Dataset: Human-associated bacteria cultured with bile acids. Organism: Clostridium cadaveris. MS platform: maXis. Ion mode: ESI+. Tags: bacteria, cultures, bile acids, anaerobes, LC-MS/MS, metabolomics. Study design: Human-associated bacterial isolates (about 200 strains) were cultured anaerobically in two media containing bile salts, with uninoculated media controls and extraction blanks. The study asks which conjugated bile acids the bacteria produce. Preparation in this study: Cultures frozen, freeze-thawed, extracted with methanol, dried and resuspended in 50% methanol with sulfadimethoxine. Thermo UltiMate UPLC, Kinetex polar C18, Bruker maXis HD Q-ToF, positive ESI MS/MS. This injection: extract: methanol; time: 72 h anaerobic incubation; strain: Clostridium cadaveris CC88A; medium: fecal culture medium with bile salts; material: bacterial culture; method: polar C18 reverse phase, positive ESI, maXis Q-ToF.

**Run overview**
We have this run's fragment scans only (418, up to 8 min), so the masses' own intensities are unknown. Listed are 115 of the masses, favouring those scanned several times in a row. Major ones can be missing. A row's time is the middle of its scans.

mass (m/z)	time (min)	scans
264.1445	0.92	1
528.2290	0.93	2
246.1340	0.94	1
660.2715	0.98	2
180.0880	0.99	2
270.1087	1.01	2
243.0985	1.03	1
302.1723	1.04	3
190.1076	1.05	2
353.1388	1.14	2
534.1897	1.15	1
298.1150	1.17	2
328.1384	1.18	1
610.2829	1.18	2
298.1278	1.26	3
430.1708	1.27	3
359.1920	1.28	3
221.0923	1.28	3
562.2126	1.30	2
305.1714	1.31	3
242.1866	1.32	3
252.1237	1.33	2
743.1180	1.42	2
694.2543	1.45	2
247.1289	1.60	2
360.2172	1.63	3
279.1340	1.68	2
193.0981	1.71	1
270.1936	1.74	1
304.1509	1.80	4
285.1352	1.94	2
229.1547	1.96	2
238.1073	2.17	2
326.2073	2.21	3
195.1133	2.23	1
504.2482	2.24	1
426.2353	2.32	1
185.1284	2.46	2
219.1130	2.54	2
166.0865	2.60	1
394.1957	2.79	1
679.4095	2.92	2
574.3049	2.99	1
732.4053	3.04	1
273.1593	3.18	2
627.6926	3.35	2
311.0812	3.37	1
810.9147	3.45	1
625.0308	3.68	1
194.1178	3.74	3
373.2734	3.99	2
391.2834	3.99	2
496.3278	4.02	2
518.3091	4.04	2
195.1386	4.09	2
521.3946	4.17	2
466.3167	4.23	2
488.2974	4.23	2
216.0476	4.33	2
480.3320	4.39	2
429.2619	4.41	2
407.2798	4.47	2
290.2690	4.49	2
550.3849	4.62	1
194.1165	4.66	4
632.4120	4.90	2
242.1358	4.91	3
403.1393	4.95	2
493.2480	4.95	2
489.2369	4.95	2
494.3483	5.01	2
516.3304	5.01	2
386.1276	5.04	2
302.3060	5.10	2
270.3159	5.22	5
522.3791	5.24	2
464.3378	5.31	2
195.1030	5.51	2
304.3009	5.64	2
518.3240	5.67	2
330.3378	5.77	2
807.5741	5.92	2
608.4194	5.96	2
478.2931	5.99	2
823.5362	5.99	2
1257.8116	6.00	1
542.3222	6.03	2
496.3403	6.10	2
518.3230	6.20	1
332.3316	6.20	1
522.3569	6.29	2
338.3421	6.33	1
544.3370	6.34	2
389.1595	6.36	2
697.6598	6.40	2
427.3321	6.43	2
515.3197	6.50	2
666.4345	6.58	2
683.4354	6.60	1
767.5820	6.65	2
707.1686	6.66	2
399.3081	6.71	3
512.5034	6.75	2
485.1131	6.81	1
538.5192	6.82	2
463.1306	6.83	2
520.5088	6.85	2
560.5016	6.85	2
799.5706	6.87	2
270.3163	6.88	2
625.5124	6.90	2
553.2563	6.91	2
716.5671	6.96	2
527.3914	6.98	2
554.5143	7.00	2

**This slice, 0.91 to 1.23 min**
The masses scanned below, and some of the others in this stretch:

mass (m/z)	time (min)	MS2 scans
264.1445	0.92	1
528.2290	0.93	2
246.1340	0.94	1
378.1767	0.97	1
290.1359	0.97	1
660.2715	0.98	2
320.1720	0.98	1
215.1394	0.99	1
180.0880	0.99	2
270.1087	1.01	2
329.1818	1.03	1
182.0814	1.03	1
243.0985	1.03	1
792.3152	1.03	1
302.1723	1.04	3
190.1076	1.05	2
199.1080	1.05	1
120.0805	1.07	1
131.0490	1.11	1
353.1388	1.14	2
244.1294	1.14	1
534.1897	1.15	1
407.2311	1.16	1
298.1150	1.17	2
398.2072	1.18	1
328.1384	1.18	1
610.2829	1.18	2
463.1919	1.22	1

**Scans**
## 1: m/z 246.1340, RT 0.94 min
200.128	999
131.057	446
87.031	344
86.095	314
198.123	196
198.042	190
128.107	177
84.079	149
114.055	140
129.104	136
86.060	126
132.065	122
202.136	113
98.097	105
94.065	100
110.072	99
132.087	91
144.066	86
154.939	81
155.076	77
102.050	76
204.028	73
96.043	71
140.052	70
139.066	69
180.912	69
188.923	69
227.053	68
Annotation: Ion C11H20NO5+, likely [M+H]+ of C11H19NO5; structure open.
Fragment ions: 200.128 C10H18NO3+ loss of CH2O2 | 144.066 C6H10NO3+ | 132.065 C5H10NO3+ | 128.107 C7H14NO+ | 114.055 C5H8NO2+ | 98.097 C6H12N+ | 94.065 C6H8N+ | 86.095 C5H12N+ | 86.060 C4H8NO+

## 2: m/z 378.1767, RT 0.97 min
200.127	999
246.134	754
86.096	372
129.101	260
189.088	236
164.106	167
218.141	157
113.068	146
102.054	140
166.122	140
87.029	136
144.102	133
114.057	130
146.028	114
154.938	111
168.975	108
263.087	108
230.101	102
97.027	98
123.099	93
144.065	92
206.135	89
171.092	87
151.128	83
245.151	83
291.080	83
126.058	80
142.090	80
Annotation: Best ion formula, uncertain: C16H28NO9+. This scan alone may not settle the call.
Fragment ions: 246.134 C11H20NO5+ | 230.101 C10H16NO5+ | 200.127 C10H18NO3+ | 166.122 C10H16NO+ | 164.106 C10H14NO+ | 144.102 C7H14NO2+ | 144.065 C6H10NO3+ | 102.054 C4H8NO2+ | 97.027 C5H5O2+ | 86.096 C5H12N+

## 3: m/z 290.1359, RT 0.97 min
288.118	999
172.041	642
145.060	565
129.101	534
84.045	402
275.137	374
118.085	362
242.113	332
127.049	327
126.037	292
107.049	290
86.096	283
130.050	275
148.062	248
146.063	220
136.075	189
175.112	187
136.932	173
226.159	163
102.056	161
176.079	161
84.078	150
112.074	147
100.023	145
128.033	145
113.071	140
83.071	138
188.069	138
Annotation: Best ion formula, uncertain: C11H20N3O6+. This scan alone may not settle the call.

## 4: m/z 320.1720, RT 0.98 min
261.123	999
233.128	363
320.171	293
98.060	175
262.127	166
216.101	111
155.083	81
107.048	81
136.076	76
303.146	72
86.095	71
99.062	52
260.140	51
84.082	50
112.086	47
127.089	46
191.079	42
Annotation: Tentatively N=C(N)NCCCC1NC(=O)C(Cc2ccc(O)cc2)NC1=O or a related isomer (C15H21N5O3, [M+H]+).
Fragment ions: 320.171 C15H22N5O3+ (precursor) | 261.123 C14H17N2O3+ loss of CH5N3 | 233.128 C13H17N2O2+ loss of C2H5N3O | 216.101 C13H14NO2+ | 112.086 C5H10N3+ | 107.048 C7H7O+ | 98.060 C5H8NO+

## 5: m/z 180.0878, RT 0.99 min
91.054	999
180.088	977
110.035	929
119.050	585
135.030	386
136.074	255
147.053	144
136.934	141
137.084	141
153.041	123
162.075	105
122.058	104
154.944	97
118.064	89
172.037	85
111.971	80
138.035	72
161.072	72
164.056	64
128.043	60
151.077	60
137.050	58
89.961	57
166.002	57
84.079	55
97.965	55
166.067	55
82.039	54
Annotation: Ion C7H10N5O+, likely [M+H]+ of C7H9N5O; structure open.

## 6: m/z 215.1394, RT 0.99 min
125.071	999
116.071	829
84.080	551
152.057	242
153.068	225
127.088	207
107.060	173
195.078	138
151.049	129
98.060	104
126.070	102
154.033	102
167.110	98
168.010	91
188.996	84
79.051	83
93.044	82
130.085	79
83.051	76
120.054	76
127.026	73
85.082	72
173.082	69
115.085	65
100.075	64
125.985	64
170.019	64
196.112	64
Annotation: Ion C10H19N2O3+, likely [M+H]+ of C10H18N2O3; structure open. Class: Carboxylic acids and derivatives.
Fragment ions: 130.085 C6H12NO2+ loss of C4H7NO | 125.071 C6H9N2O+ loss of C4H10O2 | 116.071 C5H10NO2+ loss of C5H9NO | 107.060 C6H7N2+ | 100.075 C5H10NO+ | 98.060 C5H8NO+ | 93.044 C5H5N2+ | 84.080 C5H10N+

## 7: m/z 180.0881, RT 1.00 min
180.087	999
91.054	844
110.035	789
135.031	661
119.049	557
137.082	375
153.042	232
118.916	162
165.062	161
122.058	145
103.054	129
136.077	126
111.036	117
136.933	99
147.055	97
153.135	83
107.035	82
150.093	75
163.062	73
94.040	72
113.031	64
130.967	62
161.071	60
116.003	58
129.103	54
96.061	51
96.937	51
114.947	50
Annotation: Best ion formula, uncertain: C7H10N5O+. This scan alone may not settle the call.

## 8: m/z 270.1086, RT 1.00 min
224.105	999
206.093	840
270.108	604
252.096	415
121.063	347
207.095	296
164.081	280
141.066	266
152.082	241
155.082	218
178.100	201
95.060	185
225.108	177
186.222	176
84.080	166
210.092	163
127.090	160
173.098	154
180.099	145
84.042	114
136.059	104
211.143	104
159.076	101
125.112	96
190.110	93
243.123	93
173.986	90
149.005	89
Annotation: Best ion formula, uncertain: C11H16N3O5+.

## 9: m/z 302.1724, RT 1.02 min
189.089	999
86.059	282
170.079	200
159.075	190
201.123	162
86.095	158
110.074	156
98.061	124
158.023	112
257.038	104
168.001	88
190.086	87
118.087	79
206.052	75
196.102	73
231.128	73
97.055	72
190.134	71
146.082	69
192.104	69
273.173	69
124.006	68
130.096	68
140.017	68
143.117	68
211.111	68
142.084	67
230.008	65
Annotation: Ion C13H24N3O5+, likely [M+H]+ of C13H23N3O5; structure open. This scan alone may not settle the call.
Fragment ions: 201.123 C9H17N2O3+ | 190.086 C11H12NO2+ | 189.089 C10H11N3O+• | 143.117 C7H15N2O+ | 86.095 C5H12N+ | 86.059 C4H8NO+

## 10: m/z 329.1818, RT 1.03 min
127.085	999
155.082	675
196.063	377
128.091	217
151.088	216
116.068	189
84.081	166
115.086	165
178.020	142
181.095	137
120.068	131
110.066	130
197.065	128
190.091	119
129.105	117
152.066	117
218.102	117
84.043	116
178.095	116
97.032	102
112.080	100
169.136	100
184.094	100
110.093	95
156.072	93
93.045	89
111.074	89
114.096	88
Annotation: Best ion formula, uncertain: C14H25N4O5+. This scan alone may not settle the call.
Fragment ions: 218.102 C9H16NO5+ | 196.063 C12H8N2O+• | 155.082 C7H11N2O2+ | 152.066 C3H10N3O4+ | 120.068 C7H8N2+• | 115.086 C5H11N2O+ | 93.045 C5H5N2+ | 84.081 C5H10N+

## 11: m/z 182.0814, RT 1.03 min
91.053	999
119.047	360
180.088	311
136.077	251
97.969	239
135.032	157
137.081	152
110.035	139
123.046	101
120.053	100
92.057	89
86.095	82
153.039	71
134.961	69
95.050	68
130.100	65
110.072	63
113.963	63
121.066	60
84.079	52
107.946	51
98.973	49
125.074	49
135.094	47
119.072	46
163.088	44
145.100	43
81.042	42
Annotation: Composition C9H12NO3+; not identified further.

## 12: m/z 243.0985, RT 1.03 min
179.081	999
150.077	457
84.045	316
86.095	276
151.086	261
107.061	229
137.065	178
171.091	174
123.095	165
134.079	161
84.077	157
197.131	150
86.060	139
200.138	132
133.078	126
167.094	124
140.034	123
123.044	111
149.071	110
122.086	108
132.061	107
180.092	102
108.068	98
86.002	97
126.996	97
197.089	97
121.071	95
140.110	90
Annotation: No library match. No formula scored well. Mass differences fit CH2O2 + H2O to 179.081. Low-mass fragments fit 171.091 C11H11N2+, 151.086 C8H11N2O+, 150.077 C6H8N5+, 140.034 C6H6NO3+, 123.044 C7H7O2+, 107.061 C6H7N2+, 86.060 C4H8NO+.

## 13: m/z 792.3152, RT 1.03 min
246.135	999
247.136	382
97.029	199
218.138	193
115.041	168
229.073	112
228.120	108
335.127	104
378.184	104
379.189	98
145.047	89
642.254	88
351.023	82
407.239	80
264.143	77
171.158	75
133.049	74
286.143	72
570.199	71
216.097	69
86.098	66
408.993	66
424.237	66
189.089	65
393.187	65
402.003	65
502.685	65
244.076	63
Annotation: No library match. No formula scored well. Low-mass fragments fit 97.029 C5H5O2+.

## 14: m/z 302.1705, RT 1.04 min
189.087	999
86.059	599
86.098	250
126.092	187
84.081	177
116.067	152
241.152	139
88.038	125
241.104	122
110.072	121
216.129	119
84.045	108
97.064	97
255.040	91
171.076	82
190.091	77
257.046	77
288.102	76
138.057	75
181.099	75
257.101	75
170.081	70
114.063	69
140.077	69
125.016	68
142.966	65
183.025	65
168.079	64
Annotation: Composition C13H24N3O5+; not identified further. This scan alone may not settle the call.

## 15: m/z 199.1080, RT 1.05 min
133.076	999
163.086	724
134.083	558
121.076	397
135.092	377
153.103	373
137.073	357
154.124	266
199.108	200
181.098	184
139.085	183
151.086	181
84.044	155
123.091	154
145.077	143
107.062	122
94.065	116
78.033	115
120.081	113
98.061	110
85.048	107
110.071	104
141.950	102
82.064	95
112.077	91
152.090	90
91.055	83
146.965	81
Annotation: Composition C9H15N2O3+; not identified further.
Fragment ions: 199.108 C9H15N2O3+ (precursor) | 163.086 C9H11N2O+ loss of 2 H2O | 153.103 C8H13N2O+ loss of CH2O2 | 151.086 C8H11N2O+ loss of CH4O2 | 135.092 C8H11N2+ loss of CH2O2 + H2O | 134.083 C8H10N2+• | 133.076 C8H9N2+ | 123.091 C7H11N2+ loss of C2H4O3 | 121.076 C7H9N2+ loss of C2H6O3 | 120.081 C8H10N+ loss of CH5NO3 | 94.065 C6H8N+ | 91.055 C7H7+ | 84.044 C4H6NO+ | 82.064 C5H8N+ | 78.033 C5H4N+

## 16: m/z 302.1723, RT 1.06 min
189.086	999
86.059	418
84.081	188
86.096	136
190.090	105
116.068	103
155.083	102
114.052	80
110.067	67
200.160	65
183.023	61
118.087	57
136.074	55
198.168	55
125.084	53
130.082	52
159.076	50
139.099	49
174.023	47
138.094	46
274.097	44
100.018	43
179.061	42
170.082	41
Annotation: Ion C13H24N3O5+, likely [M+H]+ of C13H23N3O5; structure open. This scan alone may not settle the call.
Fragment ions: 189.086 C7H13N2O4+ | 159.076 C6H11N2O3+ | 86.096 C5H12N+ | 84.081 C5H10N+

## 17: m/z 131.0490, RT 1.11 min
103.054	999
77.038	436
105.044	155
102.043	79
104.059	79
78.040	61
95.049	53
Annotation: Composition C9H7O+; not identified further. This scan alone may not settle the call.
Fragment ions: 103.054 C8H7+ loss of CO | 77.038 C6H5+ loss of C3H2O

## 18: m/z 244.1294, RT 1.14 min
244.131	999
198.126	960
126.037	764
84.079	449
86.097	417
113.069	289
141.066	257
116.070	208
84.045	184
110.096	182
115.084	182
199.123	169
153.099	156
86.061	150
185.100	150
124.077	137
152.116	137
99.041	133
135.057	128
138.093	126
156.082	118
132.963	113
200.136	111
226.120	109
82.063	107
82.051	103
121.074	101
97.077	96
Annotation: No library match. No formula scored well. Low-mass fragments fit 116.070 C5H10NO2+, 110.096 C7H12N+, 86.097 C5H12N+, 84.045 C4H6NO+. Often a marker: 86.097 (leucine or isoleucine immonium), 84.045 (glutamate or glutamine fragment); isomers are possible.

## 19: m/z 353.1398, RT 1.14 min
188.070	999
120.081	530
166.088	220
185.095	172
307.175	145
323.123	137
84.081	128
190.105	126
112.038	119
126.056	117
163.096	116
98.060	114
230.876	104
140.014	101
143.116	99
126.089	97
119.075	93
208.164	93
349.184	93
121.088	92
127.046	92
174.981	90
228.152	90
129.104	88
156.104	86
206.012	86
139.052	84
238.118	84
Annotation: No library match. No formula scored well. Low-mass fragments fit 120.081 C8H10N+, 98.060 C5H8NO+, 84.081 C5H10N+. Often a marker: 120.081 (phenylalanine immonium); isomers are possible.

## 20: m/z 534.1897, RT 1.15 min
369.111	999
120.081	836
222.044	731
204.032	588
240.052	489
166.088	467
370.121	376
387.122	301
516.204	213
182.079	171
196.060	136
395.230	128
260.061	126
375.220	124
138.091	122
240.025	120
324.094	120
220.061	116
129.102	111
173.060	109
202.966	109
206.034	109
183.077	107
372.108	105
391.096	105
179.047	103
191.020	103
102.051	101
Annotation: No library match. No formula scored well. Low-mass fragments fit 138.091 C8H12NO+, 129.102 C6H13N2O+, 120.081 C8H10N+. Often a marker: 120.081 (phenylalanine immonium); isomers are possible.

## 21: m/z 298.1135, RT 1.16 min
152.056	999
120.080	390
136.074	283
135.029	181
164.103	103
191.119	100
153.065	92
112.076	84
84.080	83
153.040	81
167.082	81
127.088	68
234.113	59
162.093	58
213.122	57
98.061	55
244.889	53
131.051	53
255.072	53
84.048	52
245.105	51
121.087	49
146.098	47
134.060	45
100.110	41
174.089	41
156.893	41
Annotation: Best ion formula, uncertain: C11H16N5O5+. This scan alone may not settle the call.
Fragment ions: 255.072 C9H11N4O5+ loss of C2H5N | 153.065 C7H9N2O2+ | 153.040 C5H5N4O2+ | 152.056 C5H6N5O+ | 134.060 C8H8NO+ | 120.080 C8H10N+ | 84.080 C5H10N+

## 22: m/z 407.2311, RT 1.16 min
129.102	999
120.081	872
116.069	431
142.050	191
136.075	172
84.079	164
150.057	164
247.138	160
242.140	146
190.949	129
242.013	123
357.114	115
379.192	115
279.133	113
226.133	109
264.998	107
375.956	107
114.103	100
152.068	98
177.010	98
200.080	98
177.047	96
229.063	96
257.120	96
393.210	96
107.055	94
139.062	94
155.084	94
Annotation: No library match. No formula scored well. Low-mass fragments fit 142.050 C6H8NO3+, 129.102 C6H13N2O+.

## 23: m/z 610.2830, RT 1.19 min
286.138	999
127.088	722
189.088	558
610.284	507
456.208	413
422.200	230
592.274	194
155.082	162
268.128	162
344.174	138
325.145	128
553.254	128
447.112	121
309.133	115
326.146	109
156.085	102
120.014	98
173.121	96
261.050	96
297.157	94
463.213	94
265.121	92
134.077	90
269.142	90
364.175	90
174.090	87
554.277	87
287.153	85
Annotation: Best ion formula, uncertain: C26H40N7O10+.
Chance of each structure for C26H39N7O10 [M+H]+: 39% NCC(=O)N1CCCC1C(=O)N1CC(O)CC1C(=O)NCC(=O)N1CCCC1C(=O)N1CC(O)CC1C(=O)NCC(=O)O | 61% none of these
Fragment ions: 610.284 C26H40N7O10+ (precursor) | 463.213 C17H31N6O9+ | 456.208 C19H30N5O8+ | 364.175 C19H26NO6+ | 326.146 C13H20N5O5+ | 287.153 C20H19N2+ | 268.128 C12H18N3O4+ | 265.121 C18H17O2+ | 189.088 C8H9N6+ | 155.082 C7H11N2O2+

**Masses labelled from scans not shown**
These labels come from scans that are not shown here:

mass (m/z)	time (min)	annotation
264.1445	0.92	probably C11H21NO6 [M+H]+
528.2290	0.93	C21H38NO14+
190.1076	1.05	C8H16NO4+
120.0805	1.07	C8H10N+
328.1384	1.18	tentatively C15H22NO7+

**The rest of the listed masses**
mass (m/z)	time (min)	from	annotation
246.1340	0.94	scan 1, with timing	probably [M+H-H2O]+ of the molecule that gives 264.1445 (C11H21NO6)
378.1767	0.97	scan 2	tentatively C16H28NO9+
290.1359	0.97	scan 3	tentatively C11H20N3O6+
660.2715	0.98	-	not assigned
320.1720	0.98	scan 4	tentatively N=C(N)NCCCC1NC(=O)C(Cc2ccc(O)cc2)NC1=O or an isomer, C15H21N5O3 [M+H]+
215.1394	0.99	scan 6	probably C10H18N2O3 [M+H]+
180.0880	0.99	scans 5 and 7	probably C7H9N5O [M+H]+
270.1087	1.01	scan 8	tentatively C11H16N3O5+
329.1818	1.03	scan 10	tentatively C14H25N4O5+
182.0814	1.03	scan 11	probably C9H12NO3+
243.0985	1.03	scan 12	not assigned
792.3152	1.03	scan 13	not assigned
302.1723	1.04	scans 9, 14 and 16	probably C13H23N3O5 [M+H]+
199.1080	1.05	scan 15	C9H15N2O3+
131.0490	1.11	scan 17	probably C9H7O+
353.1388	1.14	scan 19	not assigned
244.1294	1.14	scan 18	not assigned
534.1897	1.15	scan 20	not assigned
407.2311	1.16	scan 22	not assigned
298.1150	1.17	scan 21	tentatively C11H16N5O5+
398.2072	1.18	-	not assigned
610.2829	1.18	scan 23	tentatively C26H40N7O10+
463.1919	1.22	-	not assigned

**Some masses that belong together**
- At 0.92 min, 2 masses probably come from one molecule, C11H21NO6: 264.1445 [M+H]+ and 246.1340 [M+H-H2O]+.